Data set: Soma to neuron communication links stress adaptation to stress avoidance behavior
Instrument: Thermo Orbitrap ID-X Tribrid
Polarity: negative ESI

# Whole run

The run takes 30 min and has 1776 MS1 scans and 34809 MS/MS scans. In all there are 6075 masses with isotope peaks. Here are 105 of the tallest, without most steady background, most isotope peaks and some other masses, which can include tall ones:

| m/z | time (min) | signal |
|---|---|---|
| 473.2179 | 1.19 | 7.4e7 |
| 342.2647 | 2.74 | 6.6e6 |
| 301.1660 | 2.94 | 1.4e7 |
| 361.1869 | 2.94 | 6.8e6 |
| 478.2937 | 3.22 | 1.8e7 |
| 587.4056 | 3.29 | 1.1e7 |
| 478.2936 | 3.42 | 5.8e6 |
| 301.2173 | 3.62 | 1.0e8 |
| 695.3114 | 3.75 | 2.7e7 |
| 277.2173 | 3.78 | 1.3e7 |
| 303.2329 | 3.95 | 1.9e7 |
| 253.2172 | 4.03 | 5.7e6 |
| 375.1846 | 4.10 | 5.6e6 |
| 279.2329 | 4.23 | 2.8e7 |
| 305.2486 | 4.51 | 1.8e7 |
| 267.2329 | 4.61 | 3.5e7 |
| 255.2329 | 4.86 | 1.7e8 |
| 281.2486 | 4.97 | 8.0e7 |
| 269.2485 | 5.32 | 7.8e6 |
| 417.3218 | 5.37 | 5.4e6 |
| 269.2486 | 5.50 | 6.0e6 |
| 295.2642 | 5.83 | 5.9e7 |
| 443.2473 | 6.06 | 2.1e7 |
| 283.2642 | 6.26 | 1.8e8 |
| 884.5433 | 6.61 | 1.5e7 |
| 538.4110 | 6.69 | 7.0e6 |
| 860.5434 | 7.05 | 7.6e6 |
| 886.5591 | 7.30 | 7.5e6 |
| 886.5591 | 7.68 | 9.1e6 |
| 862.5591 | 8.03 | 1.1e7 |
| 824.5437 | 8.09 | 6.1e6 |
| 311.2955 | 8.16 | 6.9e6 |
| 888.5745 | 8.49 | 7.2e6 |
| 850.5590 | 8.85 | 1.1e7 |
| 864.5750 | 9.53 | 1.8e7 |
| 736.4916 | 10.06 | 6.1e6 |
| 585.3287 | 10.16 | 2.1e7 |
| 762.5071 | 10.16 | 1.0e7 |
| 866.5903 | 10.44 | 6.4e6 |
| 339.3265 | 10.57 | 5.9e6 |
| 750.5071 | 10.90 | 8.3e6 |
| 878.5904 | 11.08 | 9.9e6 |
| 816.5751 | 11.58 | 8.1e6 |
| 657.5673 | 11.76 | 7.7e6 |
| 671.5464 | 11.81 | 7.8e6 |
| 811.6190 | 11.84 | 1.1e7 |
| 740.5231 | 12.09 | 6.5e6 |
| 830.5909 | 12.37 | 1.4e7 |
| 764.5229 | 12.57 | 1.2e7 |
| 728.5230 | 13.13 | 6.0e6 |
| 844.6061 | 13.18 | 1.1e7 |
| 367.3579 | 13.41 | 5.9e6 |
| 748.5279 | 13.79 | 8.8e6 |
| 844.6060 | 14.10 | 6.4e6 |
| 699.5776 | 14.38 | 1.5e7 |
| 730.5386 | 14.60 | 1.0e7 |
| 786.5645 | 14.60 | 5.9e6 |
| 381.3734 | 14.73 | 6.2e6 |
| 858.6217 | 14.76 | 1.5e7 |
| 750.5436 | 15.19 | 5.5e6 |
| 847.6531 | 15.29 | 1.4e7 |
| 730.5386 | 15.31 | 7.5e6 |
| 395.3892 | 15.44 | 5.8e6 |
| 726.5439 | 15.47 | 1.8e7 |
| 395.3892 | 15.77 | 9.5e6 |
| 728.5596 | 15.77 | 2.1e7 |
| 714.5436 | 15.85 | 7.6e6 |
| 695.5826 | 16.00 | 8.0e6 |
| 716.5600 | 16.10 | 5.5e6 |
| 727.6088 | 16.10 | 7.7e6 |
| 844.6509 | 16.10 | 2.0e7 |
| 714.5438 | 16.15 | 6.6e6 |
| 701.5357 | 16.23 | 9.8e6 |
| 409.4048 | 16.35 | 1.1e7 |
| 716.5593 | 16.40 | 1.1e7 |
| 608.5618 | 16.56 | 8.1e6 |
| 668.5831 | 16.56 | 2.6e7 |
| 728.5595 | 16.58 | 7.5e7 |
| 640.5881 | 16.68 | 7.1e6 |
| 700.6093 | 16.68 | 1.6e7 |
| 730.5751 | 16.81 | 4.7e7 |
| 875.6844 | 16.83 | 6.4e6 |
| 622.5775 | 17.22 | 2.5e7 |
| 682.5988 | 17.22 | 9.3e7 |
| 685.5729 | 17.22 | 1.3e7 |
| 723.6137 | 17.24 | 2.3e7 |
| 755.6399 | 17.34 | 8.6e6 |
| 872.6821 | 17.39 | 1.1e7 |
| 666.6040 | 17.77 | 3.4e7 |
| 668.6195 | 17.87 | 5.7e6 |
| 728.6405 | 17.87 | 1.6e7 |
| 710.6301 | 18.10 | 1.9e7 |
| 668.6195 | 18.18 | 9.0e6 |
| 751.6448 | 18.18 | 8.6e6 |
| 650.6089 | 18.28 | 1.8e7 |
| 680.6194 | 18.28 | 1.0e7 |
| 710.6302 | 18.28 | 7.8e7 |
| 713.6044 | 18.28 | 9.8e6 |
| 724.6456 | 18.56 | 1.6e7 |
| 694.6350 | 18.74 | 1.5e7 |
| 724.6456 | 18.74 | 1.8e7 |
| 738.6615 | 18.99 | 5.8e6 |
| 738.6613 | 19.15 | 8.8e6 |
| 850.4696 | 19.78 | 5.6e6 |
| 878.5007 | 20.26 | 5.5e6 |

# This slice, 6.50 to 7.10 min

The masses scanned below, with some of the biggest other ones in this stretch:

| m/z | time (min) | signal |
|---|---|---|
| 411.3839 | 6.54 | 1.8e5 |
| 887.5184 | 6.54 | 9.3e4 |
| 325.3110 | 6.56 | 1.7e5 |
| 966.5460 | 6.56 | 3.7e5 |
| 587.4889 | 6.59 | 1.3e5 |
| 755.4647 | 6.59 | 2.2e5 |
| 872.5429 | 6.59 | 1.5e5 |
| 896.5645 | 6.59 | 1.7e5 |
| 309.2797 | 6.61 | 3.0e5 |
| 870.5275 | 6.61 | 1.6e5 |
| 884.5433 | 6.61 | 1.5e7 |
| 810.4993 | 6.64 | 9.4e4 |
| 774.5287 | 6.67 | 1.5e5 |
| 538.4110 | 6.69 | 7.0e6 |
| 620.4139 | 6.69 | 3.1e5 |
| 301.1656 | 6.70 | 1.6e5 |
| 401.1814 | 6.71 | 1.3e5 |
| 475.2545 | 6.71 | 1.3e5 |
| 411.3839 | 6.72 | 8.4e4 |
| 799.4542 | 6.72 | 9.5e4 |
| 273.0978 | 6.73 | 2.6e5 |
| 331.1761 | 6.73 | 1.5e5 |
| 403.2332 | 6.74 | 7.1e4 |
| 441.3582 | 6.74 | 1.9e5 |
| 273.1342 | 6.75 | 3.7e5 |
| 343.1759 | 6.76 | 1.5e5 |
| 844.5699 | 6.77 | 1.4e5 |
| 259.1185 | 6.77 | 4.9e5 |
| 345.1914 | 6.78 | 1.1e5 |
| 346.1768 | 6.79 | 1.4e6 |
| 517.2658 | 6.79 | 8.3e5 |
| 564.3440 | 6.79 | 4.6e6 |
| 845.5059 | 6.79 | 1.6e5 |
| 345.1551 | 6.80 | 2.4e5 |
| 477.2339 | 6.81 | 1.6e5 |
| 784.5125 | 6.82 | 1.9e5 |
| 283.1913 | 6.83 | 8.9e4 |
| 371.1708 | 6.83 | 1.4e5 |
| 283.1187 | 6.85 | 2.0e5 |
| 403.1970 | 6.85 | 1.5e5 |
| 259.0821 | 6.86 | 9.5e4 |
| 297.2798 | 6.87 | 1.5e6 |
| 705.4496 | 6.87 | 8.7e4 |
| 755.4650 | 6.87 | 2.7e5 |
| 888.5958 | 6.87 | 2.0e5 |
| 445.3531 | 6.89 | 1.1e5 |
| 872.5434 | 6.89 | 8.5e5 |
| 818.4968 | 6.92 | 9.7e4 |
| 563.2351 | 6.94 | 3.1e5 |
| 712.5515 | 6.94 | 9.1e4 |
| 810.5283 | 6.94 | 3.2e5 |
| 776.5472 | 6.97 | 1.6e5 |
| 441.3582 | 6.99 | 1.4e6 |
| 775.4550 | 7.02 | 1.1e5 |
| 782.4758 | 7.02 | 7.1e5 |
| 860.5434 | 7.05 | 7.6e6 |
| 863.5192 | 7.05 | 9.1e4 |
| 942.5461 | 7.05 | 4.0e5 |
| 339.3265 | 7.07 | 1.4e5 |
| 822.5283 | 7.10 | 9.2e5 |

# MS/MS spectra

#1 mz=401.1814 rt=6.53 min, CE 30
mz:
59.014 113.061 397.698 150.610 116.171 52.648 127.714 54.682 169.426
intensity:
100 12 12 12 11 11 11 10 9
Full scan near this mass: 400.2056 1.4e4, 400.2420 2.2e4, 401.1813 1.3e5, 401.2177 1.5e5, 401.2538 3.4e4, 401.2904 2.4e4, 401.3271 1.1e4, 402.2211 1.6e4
Ion formula probably C19H29O9-. The spectrum may be mixed.
Peak formulas, by exact mass:
- m/z 59.014 C2H3O2-
- m/z 113.061 C6H9O2-

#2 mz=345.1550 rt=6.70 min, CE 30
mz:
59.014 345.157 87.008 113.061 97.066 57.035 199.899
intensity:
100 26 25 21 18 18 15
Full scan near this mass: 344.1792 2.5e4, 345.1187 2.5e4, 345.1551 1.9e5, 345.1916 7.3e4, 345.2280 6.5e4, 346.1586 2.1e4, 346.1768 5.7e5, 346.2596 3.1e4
The ion is C16H25O8-.
Peak formulas, by exact mass:
- m/z 57.035 C3H5O-
- m/z 59.014 C2H3O2-
- m/z 87.008 C3H3O3-
- m/z 97.066 C6H9O-
- m/z 113.061 C6H9O2-
- m/z 345.157 C16H25O8- (precursor)

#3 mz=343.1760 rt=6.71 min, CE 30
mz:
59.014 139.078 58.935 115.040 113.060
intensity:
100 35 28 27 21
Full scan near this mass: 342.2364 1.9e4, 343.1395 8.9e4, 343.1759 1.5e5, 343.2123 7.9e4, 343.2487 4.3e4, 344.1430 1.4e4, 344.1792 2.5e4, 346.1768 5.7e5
The ion is C17H27O7-.
Peak formulas, by exact mass:
- m/z 59.014 C2H3O2-
- m/z 115.040 C5H7O3-

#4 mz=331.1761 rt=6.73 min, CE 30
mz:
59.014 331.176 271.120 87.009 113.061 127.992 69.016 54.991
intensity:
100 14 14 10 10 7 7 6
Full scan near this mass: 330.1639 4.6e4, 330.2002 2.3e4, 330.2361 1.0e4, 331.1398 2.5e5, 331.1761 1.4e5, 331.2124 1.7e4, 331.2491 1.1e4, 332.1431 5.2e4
The ion is C16H27O7-.
Peak formulas, by exact mass:
- m/z 59.014 C2H3O2-
- m/z 87.009 C3H3O3-
- m/z 113.061 C6H9O2-
- m/z 331.176 C16H27O7- (precursor)

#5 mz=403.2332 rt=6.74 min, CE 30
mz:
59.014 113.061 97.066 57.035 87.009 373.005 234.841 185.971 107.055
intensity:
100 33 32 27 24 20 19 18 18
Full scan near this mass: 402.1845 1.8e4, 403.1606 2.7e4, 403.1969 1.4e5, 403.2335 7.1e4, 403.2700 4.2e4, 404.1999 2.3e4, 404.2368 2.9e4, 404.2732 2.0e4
The ion is C20H35O8-.
Peak formulas, by exact mass:
- m/z 57.035 C3H5O-
- m/z 59.014 C2H3O2-
- m/z 87.009 C3H3O3-
- m/z 97.066 C6H9O-
- m/z 113.061 C6H9O2-

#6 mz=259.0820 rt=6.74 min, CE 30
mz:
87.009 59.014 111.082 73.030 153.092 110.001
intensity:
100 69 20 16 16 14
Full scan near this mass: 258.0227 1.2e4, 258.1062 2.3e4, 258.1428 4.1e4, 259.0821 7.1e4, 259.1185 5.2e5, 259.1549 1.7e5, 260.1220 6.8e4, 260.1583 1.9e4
The ion is C11H15O7-.
Peak formulas, by exact mass:
- m/z 59.014 C2H3O2-
- m/z 73.030 C3H5O2-
- m/z 87.009 C3H3O3-
- m/z 111.082 C7H11O-
- m/z 153.092 C9H13O2-

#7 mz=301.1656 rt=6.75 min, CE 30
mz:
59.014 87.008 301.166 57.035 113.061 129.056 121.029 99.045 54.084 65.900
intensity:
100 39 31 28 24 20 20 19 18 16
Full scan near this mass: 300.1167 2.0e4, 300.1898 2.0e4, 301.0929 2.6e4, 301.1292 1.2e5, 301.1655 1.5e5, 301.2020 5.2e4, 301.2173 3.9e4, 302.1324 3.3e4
The ion is C15H25O6-.
Peak formulas, by exact mass:
- m/z 57.035 C3H5O-
- m/z 59.014 C2H3O2-
- m/z 87.008 C3H3O3-
- m/z 99.045 C5H7O2-
- m/z 113.061 C6H9O2-
- m/z 121.029 C7H5O2-
- m/z 129.056 C6H9O3-
- m/z 301.166 C15H25O6- (precursor)

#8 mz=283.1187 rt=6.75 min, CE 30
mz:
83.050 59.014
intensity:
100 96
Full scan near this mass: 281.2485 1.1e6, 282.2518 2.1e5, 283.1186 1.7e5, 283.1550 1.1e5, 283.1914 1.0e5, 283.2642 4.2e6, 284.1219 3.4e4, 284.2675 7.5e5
The ion is C14H19O6-.
Peak formulas, by exact mass:
- m/z 59.014 C2H3O2-
- m/z 83.050 C5H7O-

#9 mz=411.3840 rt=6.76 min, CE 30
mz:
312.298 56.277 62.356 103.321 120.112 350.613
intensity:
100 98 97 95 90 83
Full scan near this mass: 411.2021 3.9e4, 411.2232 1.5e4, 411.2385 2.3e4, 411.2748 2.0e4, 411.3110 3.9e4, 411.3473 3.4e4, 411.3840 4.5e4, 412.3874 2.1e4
Ion formula probably C26H51O3-. This scan alone may not settle the call. Some main peaks are unassigned, so the spectrum may be mixed. The spectrum may be mixed.

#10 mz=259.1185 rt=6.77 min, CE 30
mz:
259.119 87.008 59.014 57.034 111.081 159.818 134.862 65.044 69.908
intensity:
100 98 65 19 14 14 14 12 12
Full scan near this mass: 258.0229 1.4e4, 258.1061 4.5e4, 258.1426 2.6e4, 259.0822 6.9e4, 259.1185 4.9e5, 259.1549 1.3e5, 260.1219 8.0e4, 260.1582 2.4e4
The ion is C12H19O6-.
Peak formulas, by exact mass:
- m/z 57.034 C3H5O-
- m/z 59.014 C2H3O2-
- m/z 87.008 C3H3O3-
- m/z 111.081 C7H11O-
- m/z 259.119 C12H19O6- (precursor)

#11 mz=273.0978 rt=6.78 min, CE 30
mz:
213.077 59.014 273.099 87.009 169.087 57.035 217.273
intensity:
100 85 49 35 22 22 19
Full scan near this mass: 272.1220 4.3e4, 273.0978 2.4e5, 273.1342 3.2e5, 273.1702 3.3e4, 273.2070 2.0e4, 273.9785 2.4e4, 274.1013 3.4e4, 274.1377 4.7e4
The ion is C12H17O7-.
Peak formulas, by exact mass:
- m/z 57.035 C3H5O-
- m/z 59.014 C2H3O2-
- m/z 87.009 C3H3O3-
- m/z 169.087 C9H13O3-
- m/z 213.077 C10H13O5-
- m/z 273.099 C12H17O7- (precursor)

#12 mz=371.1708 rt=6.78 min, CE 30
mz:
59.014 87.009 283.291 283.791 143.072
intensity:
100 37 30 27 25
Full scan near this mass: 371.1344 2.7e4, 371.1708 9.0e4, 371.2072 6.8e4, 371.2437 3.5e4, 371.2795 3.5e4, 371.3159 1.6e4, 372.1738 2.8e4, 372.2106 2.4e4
The ion is C18H27O8-.
Peak formulas, by exact mass:
- m/z 59.014 C2H3O2-
- m/z 87.009 C3H3O3-

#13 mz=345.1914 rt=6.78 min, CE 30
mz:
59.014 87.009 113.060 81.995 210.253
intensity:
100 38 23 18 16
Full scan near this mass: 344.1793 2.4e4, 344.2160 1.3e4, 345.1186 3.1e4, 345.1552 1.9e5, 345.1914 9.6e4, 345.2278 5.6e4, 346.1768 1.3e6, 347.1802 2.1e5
The ion is C17H29O7-.
Peak formulas, by exact mass:
- m/z 59.014 C2H3O2-
- m/z 87.009 C3H3O3-
- m/z 113.060 C6H9O2-

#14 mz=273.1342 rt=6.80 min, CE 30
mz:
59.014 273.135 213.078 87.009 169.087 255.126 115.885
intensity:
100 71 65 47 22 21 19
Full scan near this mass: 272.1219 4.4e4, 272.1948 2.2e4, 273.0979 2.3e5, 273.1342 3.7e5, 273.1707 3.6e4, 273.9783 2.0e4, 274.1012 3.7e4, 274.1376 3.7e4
The ion is C13H21O6-.
Peak formulas, by exact mass:
- m/z 59.014 C2H3O2-
- m/z 87.009 C3H3O3-
- m/z 169.087 C9H13O3-
- m/z 213.078 C10H13O5-
- m/z 273.135 C13H21O6- (precursor)

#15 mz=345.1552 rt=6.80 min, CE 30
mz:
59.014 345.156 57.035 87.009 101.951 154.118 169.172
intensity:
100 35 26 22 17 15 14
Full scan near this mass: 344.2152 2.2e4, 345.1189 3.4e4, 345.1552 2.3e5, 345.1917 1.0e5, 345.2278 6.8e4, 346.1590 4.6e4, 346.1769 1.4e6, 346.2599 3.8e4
The ion is C16H25O8-.
Peak formulas, by exact mass:
- m/z 57.035 C3H5O-
- m/z 59.014 C2H3O2-
- m/z 87.009 C3H3O3-
- m/z 345.156 C16H25O8- (precursor)

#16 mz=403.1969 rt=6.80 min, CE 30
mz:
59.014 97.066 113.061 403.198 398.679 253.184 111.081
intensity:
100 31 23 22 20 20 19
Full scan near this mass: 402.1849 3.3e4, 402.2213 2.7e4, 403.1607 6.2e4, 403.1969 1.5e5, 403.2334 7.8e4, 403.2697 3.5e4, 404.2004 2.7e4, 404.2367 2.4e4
The ion is C19H31O9-.
Peak formulas, by exact mass:
- m/z 59.014 C2H3O2-
- m/z 97.066 C6H9O-
- m/z 111.081 C7H11O-
- m/z 113.061 C6H9O2-
- m/z 403.198 C19H31O9- (precursor)

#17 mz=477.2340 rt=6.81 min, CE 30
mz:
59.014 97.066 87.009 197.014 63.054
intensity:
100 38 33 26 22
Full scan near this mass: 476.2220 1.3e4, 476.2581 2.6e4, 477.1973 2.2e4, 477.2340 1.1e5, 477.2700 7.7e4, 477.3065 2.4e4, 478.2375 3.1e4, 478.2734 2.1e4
The ion is C22H37O11-. Another ion of the same compound would help confirm this.
Peak formulas, by exact mass:
- m/z 59.014 C2H3O2-
- m/z 87.009 C3H3O3-
- m/z 97.066 C6H9O-

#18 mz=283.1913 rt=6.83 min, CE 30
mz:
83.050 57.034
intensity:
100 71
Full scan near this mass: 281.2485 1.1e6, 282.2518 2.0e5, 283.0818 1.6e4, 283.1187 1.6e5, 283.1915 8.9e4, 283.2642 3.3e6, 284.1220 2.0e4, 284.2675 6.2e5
Ion formula probably C16H27O4-. The spectrum may be mixed.
Peak formulas, by exact mass:
- m/z 57.034 C3H5O-
- m/z 83.050 C5H7O-

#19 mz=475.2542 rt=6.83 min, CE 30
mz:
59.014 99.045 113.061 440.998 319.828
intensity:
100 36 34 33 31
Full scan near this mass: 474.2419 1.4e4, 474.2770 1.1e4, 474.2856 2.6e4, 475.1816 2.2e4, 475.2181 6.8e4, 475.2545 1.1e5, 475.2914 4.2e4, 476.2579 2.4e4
Ion formula probably C23H39O10-. The spectrum may be mixed.
Peak formulas, by exact mass:
- m/z 59.014 C2H3O2-
- m/z 99.045 C5H7O2-
- m/z 113.061 C6H9O2-

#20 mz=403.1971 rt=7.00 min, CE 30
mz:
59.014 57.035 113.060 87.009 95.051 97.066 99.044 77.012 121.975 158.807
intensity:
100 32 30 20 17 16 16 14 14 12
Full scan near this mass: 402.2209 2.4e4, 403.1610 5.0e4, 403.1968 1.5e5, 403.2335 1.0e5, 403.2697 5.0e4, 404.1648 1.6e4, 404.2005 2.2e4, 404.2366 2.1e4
The ion is C19H31O9-.
Peak formulas, by exact mass:
- m/z 57.035 C3H5O-
- m/z 59.014 C2H3O2-
- m/z 87.009 C3H3O3-
- m/z 95.051 C6H7O-
- m/z 97.066 C6H9O-
- m/z 113.060 C6H9O2-

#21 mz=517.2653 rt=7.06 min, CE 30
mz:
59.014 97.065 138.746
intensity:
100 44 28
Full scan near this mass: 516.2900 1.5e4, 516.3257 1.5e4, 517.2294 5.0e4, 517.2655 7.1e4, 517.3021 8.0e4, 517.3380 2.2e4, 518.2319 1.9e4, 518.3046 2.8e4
Ion formula probably C25H41O11-. Another ion of the same compound would help confirm this. The spectrum may be mixed.
Peak formulas, by exact mass:
- m/z 59.014 C2H3O2-
- m/z 97.065 C6H9O-

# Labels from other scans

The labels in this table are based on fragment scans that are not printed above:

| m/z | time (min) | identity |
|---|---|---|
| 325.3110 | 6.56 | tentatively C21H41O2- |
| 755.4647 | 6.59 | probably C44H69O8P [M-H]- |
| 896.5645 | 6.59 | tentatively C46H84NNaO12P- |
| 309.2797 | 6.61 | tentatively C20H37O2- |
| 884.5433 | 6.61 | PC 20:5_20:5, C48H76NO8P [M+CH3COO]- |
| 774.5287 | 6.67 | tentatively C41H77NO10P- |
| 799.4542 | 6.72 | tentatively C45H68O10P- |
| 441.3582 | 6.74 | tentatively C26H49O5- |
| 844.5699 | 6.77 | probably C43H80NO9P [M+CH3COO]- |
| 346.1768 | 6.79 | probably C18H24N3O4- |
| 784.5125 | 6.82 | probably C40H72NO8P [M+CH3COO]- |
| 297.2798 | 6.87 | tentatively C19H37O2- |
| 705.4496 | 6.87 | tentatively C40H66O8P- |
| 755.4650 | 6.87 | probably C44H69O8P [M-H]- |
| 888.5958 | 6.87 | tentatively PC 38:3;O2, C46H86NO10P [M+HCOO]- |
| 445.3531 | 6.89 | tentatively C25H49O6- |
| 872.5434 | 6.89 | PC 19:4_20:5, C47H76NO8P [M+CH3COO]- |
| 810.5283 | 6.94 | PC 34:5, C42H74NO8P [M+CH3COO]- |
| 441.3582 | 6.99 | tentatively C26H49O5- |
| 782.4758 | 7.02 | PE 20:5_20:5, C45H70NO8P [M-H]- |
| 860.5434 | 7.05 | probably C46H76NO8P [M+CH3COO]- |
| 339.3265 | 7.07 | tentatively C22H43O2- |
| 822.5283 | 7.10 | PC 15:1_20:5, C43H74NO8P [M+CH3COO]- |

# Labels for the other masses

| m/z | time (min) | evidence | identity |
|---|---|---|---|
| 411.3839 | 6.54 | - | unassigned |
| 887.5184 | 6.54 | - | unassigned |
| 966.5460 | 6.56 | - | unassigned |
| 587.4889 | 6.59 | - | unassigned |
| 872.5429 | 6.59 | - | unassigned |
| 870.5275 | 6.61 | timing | probably [M+HCOO]- of the molecule that gives 884.5433 (PC 20:5_20:5) |
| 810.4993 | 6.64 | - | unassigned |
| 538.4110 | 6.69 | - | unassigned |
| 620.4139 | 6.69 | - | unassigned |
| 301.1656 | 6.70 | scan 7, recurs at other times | C15H25O6- (perhaps background, or a peak's tail) |
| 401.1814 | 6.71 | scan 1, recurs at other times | tentatively C19H29O9- (the spectrum may be mixed) (perhaps background, or a peak's tail) |
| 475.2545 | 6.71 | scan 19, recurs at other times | tentatively C23H39O10- (the spectrum may be mixed) (perhaps background, or a peak's tail) |
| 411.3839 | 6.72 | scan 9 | tentatively C26H51O3- (the spectrum may be mixed) |
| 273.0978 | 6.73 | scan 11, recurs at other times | C12H17O7- (perhaps background, or a peak's tail) |
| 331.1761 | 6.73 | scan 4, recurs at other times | C16H27O7- (perhaps background, or a peak's tail) |
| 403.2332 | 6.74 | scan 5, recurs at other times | C20H35O8- (perhaps background, or a peak's tail) |
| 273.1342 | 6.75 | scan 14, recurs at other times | C13H21O6- (perhaps background, or a peak's tail) |
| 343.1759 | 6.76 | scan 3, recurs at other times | C17H27O7- (perhaps background, or a peak's tail) |
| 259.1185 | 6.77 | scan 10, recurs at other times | C12H19O6- (perhaps background, or a peak's tail) |
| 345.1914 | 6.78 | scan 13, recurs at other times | C17H29O7- (perhaps background, or a peak's tail) |
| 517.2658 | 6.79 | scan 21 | tentatively C25H41O11- (the spectrum may be mixed) |
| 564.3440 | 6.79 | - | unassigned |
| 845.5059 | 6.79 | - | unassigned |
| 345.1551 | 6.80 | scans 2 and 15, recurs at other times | C16H25O8- (perhaps background, or a peak's tail) |
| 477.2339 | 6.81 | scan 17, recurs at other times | probably C22H37O11- (perhaps background, or a peak's tail) |
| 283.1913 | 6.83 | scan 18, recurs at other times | tentatively C16H27O4- (the spectrum may be mixed) (perhaps background, or a peak's tail) |
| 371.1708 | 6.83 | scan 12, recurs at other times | C18H27O8- (perhaps background, or a peak's tail) |
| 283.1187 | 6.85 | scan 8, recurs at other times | C14H19O6- (perhaps background, or a peak's tail) |
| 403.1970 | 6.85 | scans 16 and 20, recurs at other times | C19H31O9- (perhaps background, or a peak's tail) |
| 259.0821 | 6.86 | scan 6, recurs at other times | C11H15O7- (perhaps background, or a peak's tail) |
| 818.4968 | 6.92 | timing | probably [M-H+HCOONa]- of the molecule that gives 810.5283 (PC 34:5) |
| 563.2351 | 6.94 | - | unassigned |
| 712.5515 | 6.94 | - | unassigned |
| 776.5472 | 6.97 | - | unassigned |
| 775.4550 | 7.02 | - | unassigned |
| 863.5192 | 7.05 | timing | probably [M+NO3]- of the molecule that gives 860.5434 (C46H76NO8P) |
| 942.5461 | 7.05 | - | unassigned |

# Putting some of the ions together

- At 6.61 min, 2 masses probably come from one molecule, PC 20:5_20:5 (C48H76NO8P): 884.5433 [M+CH3COO]- and 870.5275 [M+HCOO]-.
- At 6.94 min, 2 masses probably come from one molecule, PC 34:5 (C42H74NO8P): 810.5283 [M+CH3COO]- and 818.4968 [M-H+HCOONa]-.
- At 7.05 min, 2 masses probably come from one molecule, C46H76NO8P: 860.5434 [M+CH3COO]- and 863.5192 [M+NO3]-.